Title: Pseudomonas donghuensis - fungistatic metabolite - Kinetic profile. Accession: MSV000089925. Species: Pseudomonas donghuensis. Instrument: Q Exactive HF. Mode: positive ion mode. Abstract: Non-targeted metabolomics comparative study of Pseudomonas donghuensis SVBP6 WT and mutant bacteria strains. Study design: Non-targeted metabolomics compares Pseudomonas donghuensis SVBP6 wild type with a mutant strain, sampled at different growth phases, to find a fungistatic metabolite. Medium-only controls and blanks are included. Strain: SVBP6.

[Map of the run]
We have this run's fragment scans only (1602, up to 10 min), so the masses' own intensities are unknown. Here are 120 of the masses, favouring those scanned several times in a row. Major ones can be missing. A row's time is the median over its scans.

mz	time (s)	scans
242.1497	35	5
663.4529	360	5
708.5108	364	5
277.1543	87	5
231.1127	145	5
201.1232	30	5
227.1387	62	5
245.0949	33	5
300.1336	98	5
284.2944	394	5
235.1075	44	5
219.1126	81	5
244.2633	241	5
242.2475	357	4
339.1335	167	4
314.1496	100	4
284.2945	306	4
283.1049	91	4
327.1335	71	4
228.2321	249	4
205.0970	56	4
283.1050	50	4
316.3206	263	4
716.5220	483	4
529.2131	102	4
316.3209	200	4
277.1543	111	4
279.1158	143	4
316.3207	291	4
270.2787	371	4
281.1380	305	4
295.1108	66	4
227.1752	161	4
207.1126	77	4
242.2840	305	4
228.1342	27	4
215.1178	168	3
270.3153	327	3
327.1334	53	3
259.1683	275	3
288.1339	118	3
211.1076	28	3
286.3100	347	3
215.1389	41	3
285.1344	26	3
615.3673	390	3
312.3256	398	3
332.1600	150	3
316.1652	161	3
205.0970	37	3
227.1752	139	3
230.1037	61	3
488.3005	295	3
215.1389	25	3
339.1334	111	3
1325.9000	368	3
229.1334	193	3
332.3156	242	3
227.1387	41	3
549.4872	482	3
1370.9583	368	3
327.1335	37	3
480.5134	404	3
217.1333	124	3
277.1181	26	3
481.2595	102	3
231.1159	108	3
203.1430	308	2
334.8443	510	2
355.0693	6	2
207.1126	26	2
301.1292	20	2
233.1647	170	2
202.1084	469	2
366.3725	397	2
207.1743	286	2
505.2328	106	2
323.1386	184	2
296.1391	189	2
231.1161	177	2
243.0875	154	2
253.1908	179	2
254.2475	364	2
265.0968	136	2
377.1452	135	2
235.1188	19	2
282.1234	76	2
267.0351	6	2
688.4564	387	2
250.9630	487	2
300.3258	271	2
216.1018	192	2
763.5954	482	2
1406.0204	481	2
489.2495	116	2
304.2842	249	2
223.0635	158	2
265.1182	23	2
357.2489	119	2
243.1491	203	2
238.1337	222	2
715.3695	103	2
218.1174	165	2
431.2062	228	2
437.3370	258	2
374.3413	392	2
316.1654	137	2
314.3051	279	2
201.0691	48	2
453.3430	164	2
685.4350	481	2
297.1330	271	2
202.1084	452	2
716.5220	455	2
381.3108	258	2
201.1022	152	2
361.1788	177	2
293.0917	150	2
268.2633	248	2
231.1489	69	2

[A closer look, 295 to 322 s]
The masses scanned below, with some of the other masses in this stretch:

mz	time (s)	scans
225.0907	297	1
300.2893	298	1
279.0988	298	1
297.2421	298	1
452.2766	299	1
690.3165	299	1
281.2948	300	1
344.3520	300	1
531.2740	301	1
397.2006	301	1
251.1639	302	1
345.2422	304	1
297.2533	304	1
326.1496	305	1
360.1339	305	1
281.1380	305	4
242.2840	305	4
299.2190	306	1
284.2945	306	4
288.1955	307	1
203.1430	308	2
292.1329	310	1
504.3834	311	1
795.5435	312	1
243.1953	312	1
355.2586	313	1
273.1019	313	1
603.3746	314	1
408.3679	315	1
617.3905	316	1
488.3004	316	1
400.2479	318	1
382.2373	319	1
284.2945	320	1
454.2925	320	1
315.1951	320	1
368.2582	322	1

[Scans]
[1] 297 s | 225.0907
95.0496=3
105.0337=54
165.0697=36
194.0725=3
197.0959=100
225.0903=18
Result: Composition C15H13O2+; not identified further.
Peak formulas, by exact mass:
m/z 225.0903 C15H13O2+ (precursor)
m/z 197.0959 C14H13O+ (loss of CO)
m/z 165.0697 C13H9+ (loss of C2H4O2)
m/z 105.0337 C7H5O+

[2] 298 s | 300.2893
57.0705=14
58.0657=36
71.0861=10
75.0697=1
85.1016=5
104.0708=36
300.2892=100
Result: Composition C18H38NO2+; not identified further.
Ranked candidates:
laurcetium, CCCCCCCCCCCC[N+](C)(C)CC(=O)OCC as [M]+: 0.06
carboxymethyl-dimethyl-tetradecylazanium, CCCCCCCCCCCCCC[N+](C)(C)CC(=O)O as [M+H]+: 0.04
something else: 0.90
Peak formulas, by exact mass:
m/z 300.2892 C18H38NO2+ (precursor)
m/z 104.0708 C4H10NO2+
m/z 85.1016 C6H13+
m/z 71.0861 C5H11+
m/z 58.0657 C3H8N+
m/z 57.0705 C4H9+

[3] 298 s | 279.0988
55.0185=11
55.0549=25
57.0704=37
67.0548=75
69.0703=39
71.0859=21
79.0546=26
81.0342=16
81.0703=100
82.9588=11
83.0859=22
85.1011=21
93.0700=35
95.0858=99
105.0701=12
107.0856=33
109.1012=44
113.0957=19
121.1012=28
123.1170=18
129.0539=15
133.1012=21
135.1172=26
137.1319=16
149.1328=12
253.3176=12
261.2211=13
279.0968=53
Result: Fragments with one fitting formula: 135.1172 C10H15+, 133.1012 C10H13+, 123.1170 C9H15+, 121.1012 C9H13+, 109.1012 C8H13+, 107.0856 C8H11+, 105.0701 C8H9+, 95.0858 C7H11+, 93.0700 C7H9+, 85.1011 C6H13+, 83.0859 C6H11+, 81.0703 C6H9+, 79.0546 C6H7+, 71.0859 C5H11+, 69.0703 C5H9+, 57.0704 C4H9+.

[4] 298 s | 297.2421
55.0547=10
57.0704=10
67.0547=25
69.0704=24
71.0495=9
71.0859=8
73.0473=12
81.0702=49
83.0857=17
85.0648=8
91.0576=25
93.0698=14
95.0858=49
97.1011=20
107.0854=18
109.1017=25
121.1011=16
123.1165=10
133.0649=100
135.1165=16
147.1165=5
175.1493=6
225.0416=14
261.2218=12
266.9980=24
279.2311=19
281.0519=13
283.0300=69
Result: Composition C18H33O3+; not identified further.
Peak formulas, by exact mass:
m/z 279.2311 C18H31O2+ (loss of H2O)
m/z 261.2218 C18H29O+ (loss of 2 H2O)
m/z 147.1165 C11H15+
m/z 135.1165 C10H15+
m/z 133.0649 C9H9O+
m/z 123.1165 C9H15+
m/z 121.1011 C9H13+
m/z 109.1017 C8H13+
m/z 107.0854 C8H11+
m/z 97.1011 C7H13+
m/z 95.0858 C7H11+
m/z 93.0698 C7H9+
m/z 85.0648 C5H9O+
m/z 83.0857 C6H11+
m/z 81.0702 C6H9+
m/z 71.0859 C5H11+
m/z 71.0495 C4H7O+
m/z 69.0704 C5H9+
m/z 67.0547 C5H7+
m/z 57.0704 C4H9+
m/z 55.0547 C4H7+

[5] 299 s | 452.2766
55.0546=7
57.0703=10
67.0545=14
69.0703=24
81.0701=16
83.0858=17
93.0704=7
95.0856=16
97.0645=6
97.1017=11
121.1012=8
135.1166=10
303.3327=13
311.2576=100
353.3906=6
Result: lysophosphatidylethanolamine; LPE 16:1; C21H42NO7P; [M+H]+. Double-bond position and branching are not determined.
Peak formulas, by exact mass:
m/z 311.2576 C19H35O3+
m/z 135.1166 C10H15+
m/z 121.1012 C9H13+
m/z 97.1017 C7H13+
m/z 97.0645 C6H9O+
m/z 95.0856 C7H11+
m/z 93.0704 C7H9+
m/z 83.0858 C6H11+
m/z 81.0701 C6H9+
m/z 69.0703 C5H9+
m/z 67.0545 C5H7+
m/z 57.0703 C4H9+
m/z 55.0546 C4H7+

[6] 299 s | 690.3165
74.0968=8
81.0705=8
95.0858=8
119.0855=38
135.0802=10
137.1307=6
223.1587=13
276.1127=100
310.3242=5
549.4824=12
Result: Ranked ion formulas (unconfirmed): C41H44N3O7+ 0.11. Fragments with one fitting formula: 135.0802 C9H11O+, 119.0855 C9H11+, 95.0858 C7H11+, 74.0968 C4H12N+.

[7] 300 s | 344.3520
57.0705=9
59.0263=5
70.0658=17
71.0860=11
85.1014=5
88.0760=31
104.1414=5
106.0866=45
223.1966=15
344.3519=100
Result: Composition C21H46NO2+; not identified further.
Peak formulas, by exact mass:
m/z 344.3519 C21H46NO2+ (precursor)
m/z 85.1014 C6H13+
m/z 71.0860 C5H11+
m/z 57.0705 C4H9+

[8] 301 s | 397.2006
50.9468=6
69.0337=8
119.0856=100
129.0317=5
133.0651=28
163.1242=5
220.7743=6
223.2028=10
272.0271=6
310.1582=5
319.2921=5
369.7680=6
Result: Ranked ion formulas (unconfirmed): C24H29O5+ 0.73. If right, neutral C24H28O5, [M+H]+. If C24H29O5+: assigned product ions: 133.0651 C9H9O+, 119.0856 C9H11+, 69.0337 C4H5O+.

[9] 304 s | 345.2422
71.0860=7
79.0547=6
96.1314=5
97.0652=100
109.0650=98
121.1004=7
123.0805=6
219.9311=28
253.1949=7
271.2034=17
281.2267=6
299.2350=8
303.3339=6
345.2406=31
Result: Composition C22H33O3+; not identified further.
Peak formulas, by exact mass:
m/z 345.2406 C22H33O3+ (precursor)
m/z 281.2267 C21H29+ (loss of CH2O2 + H2O)
m/z 253.1949 C19H25+ (loss of C3H8O3)
m/z 123.0805 C8H11O+
m/z 121.1004 C9H13+
m/z 109.0650 C7H9O+
m/z 97.0652 C6H9O+
m/z 79.0547 C6H7+
m/z 71.0860 C5H11+

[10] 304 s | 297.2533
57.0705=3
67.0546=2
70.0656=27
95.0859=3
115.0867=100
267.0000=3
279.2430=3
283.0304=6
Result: Composition C17H33N2O2+; not identified further.
Peak formulas, by exact mass:
m/z 115.0867 C5H11N2O+
m/z 70.0656 C4H8N+

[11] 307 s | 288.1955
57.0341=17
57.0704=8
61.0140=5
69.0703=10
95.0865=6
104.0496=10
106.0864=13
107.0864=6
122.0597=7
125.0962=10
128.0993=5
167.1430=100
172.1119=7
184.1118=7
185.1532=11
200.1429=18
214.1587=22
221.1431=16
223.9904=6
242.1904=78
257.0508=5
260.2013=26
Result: Composition C18H26NO2+; not identified further.
Peak formulas, by exact mass:
m/z 260.2013 C17H26NO+ (loss of CO)
m/z 242.1904 C17H24N+ (loss of CH2O2)
m/z 214.1587 C15H20N+ (loss of C3H6O2)
m/z 200.1429 C14H18N+ (loss of C4H8O2)
m/z 185.1532 C11H21O2+
m/z 184.1118 C13H14N+
m/z 172.1119 C12H14N+
m/z 167.1430 C11H19O+
m/z 125.0962 C8H13O+
m/z 122.0597 C7H8NO+
m/z 107.0864 C8H11+
m/z 106.0864 C4H12NO2+
m/z 104.0496 C7H6N+
m/z 95.0865 C7H11+
m/z 69.0703 C5H9+
m/z 57.0704 C4H9+
m/z 57.0341 C3H5O+

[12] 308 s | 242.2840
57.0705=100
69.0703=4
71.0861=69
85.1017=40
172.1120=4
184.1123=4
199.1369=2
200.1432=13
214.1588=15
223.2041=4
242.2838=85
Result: Composition C16H36N+; not identified further. Likely class: Organonitrogen compounds.
Peak formulas, by exact mass:
m/z 242.2838 C16H36N+ (precursor)
m/z 85.1017 C6H13+
m/z 71.0861 C5H11+
m/z 57.0705 C4H9+

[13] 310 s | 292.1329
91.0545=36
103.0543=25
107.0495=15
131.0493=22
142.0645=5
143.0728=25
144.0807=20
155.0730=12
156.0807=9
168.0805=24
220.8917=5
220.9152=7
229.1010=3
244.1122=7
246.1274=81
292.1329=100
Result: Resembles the [M+H]+ spectrum of 3-phenyl-2-pyrrolylpropanoic acid (O=C(O)C(Cc1ccccc1)n1cccc1, m/z 216.1019); the precursor differs by +C6H4. Ion C19H18NO2+, neutral C19H17NO2. The link is tentative.
Peak formulas, by exact mass:
m/z 292.1329 C19H18NO2+ (precursor)
m/z 246.1274 C18H16N+ (loss of CH2O2)
m/z 244.1122 C18H14N+ (loss of CH4O2)
m/z 229.1010 C18H13+ (loss of CH5NO2)
m/z 168.0805 C12H10N+
m/z 156.0807 C11H10N+
m/z 155.0730 C11H9N+•
m/z 144.0807 C10H10N+
m/z 131.0493 C9H7O+
m/z 107.0495 C7H7O+
m/z 103.0543 C8H7+
m/z 91.0545 C7H7+

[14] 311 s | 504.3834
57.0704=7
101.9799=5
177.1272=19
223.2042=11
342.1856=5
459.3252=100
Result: Ranked ion formulas (unconfirmed): C34H50NO2+ 0.83. If C34H50NO2+: fragment formulas: 459.3252 C32H43O2+, 177.1272 C12H17O+, 57.0704 C4H9+. Losses from the precursor: C2H7N to 459.3252.

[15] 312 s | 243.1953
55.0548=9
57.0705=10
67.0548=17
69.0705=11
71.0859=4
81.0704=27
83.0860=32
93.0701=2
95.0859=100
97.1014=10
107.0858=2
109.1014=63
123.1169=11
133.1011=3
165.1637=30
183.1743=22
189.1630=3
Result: Composition C14H27O3+; not identified further.
Ranked candidates for C14H26O3 [M+H]+:
[(Z)-12-hydroxydodec-9-enyl] acetate, CC(=O)OCCCCCCCCC=CCCO: 0.15
something else: 0.85
Peak formulas, by exact mass:
m/z 183.1743 C12H23O+ (loss of C2H4O2)
m/z 165.1637 C12H21+ (loss of C2H6O3)
m/z 123.1169 C9H15+
m/z 109.1014 C8H13+
m/z 97.1014 C7H13+
m/z 95.0859 C7H11+
m/z 83.0860 C6H11+
m/z 81.0704 C6H9+
m/z 71.0859 C5H11+
m/z 69.0705 C5H9+
m/z 67.0548 C5H7+
m/z 57.0705 C4H9+
m/z 55.0548 C4H7+

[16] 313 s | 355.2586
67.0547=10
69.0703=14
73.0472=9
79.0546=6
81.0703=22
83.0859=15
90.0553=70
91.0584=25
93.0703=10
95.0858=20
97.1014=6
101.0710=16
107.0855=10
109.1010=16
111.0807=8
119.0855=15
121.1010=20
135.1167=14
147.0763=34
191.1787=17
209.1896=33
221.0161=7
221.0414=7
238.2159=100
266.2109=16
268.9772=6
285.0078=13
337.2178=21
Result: C19H35N2O4+; most likely C19H34N2O4 as [M+H]+. No structure assigned.
Ranked candidates for C19H34N2O4 [M+H]+:
CCCCC=CCCCCCCCC(=O)NCC(=O)NC(C)C(=O)O (in silico): 0.22
something else: 0.78
Peak formulas, by exact mass:
m/z 266.2109 C16H28NO2+ (loss of C3H7NO2)
m/z 238.2159 C15H28NO+
m/z 209.1896 C14H25O+
m/z 191.1787 C14H23+
m/z 147.0763 C5H11N2O3+
m/z 135.1167 C10H15+
m/z 121.1010 C9H13+
m/z 119.0855 C9H11+
m/z 111.0807 C7H11O+
m/z 109.1010 C8H13+
m/z 107.0855 C8H11+
m/z 101.0710 C4H9N2O+
m/z 97.1014 C7H13+
m/z 95.0858 C7H11+
m/z 93.0703 C7H9+
m/z 90.0553 C3H8NO2+
m/z 83.0859 C6H11+
m/z 81.0703 C6H9+
m/z 79.0546 C6H7+
m/z 69.0703 C5H9+
m/z 67.0547 C5H7+

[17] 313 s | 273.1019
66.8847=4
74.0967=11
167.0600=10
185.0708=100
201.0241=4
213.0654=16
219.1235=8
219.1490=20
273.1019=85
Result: Tentatively phenyl(9H-pyrido[3,4-b]indol-1-yl)methanone, O=C(c1ccccc1)c1nccc2c1[nH]c1ccccc12 (C18H12N2O, [M+H]+).
Ranked candidates for C18H12N2O [M+H]+:
phenyl(9H-pyrido[3,4-b]indol-1-yl)methanone, O=C(c1ccccc1)c1nccc2c1[nH]c1ccccc12: 0.68
something else: 0.32
Peak formulas, by exact mass:
m/z 273.1019 C18H13N2O+ (precursor)
m/z 185.0708 C11H9N2O+ (loss of C7H4)
m/z 167.0600 C11H7N2+

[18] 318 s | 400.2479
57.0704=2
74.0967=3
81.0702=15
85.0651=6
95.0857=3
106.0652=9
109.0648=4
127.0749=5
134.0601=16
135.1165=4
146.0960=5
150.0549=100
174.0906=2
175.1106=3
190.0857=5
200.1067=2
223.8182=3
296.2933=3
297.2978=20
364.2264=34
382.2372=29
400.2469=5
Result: C24H34NO4+; most likely C24H33NO4 as [M+H]+. No structure assigned.
Ranked candidates for C24H33NO4 [M+H]+:
CC(=CCCC(C)=CCc1cc(C(=O)O)ccc1N)CCC=C(C)CCC(=O)O (in silico): 0.17
something else: 0.83
Peak formulas, by exact mass:
m/z 400.2469 C24H34NO4+ (precursor)
m/z 382.2372 C24H32NO3+ (loss of H2O)
m/z 364.2264 C24H30NO2+ (loss of 2 H2O)
m/z 190.0857 C11H12NO2+
m/z 150.0549 C8H8NO2+
m/z 146.0960 C10H12N+
m/z 134.0601 C8H8NO+
m/z 127.0749 C7H11O2+
m/z 109.0648 C7H9O+
m/z 106.0652 C7H8N+
m/z 85.0651 C5H9O+
m/z 81.0702 C6H9+

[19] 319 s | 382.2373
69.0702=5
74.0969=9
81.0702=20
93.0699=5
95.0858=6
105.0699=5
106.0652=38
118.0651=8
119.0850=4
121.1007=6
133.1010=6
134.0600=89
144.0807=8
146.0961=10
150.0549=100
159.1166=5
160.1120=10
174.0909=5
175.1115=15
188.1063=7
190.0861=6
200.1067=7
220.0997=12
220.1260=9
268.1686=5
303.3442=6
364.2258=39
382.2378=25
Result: Elutes with scan 18, and together they fit one molecule, C24H33NO4, as [M+H]+ there and [M+H-H2O]+ here. That would make the ion C24H32NO3+.
Peak formulas, by exact mass:
m/z 382.2378 C24H32NO3+ (precursor)
m/z 200.1067 C13H14NO+
m/z 190.0861 C11H12NO2+
m/z 188.1063 C12H14NO+
m/z 175.1115 C12H15O+
m/z 174.0909 C11H12NO+
m/z 160.1120 C11H14N+
m/z 159.1166 C12H15+
m/z 150.0549 C8H8NO2+
m/z 146.0961 C10H12N+
m/z 144.0807 C10H10N+
m/z 134.0600 C8H8NO+
m/z 133.1010 C10H13+
m/z 121.1007 C9H13+
m/z 119.0850 C9H11+
m/z 118.0651 C8H8N+
m/z 106.0652 C7H8N+
m/z 105.0699 C8H9+
m/z 95.0858 C7H11+
m/z 93.0699 C7H9+
m/z 81.0702 C6H9+
m/z 74.0969 C4H12N+
m/z 69.0702 C5H9+

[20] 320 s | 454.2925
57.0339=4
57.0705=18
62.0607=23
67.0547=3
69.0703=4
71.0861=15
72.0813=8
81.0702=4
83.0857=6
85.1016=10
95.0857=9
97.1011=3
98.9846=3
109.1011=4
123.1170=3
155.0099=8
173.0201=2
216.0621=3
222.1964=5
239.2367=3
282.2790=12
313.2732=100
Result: [M+H]+ of LPE 16:0, C21H44NO7P (rule-based lipid annotation).
Peak formulas, by exact mass:
m/z 313.2732 C19H37O3+
m/z 282.2790 C18H36NO+
m/z 155.0099 C3H8O5P+
m/z 95.0857 C7H11+
m/z 85.1016 C6H13+
m/z 83.0857 C6H11+
m/z 72.0813 C4H10N+
m/z 71.0861 C5H11+
m/z 62.0607 C2H8NO+
m/z 57.0705 C4H9+

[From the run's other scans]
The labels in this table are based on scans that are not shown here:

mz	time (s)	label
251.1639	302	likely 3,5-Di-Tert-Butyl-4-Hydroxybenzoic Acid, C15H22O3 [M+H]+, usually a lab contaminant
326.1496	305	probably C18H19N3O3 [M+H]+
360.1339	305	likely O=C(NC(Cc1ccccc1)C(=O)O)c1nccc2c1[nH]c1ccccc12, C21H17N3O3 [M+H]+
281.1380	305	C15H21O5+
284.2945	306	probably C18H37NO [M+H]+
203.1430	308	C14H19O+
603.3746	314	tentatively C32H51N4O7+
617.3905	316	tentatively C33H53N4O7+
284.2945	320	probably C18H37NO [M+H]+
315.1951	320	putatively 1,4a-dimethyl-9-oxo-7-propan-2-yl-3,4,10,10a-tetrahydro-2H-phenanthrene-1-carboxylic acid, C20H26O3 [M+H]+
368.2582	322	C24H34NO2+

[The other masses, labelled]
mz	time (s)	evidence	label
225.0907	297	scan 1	C15H13O2+
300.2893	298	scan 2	C18H38NO2+
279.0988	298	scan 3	unknown
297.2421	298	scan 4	C18H33O3+
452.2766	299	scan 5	LPE 16:1, C21H42NO7P [M+H]+
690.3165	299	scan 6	unknown
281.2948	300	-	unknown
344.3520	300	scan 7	C21H46NO2+
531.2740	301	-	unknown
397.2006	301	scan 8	unknown
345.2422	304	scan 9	C22H33O3+
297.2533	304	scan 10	C17H33N2O2+
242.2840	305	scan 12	C16H36N+
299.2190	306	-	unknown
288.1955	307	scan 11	C18H26NO2+
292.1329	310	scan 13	probably C19H17NO2 [M+H]+
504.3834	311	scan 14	unknown
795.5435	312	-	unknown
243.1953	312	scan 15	C14H27O3+
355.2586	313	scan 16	probably C19H34N2O4 [M+H]+
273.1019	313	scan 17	tentatively phenyl(9H-pyrido[3,4-b]indol-1-yl)methanone, C18H12N2O [M+H]+
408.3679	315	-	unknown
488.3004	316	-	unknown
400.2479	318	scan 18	probably C24H33NO4 [M+H]+
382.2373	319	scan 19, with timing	probably [M+H-H2O]+ of the molecule that gives 400.2479 (C24H33NO4)
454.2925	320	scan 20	LPE 16:0, C21H44NO7P [M+H]+

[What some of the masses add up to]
- At 318 s, 2 masses probably come from one molecule, C24H33NO4: 400.2479 [M+H]+ and 382.2373 [M+H-H2O]+.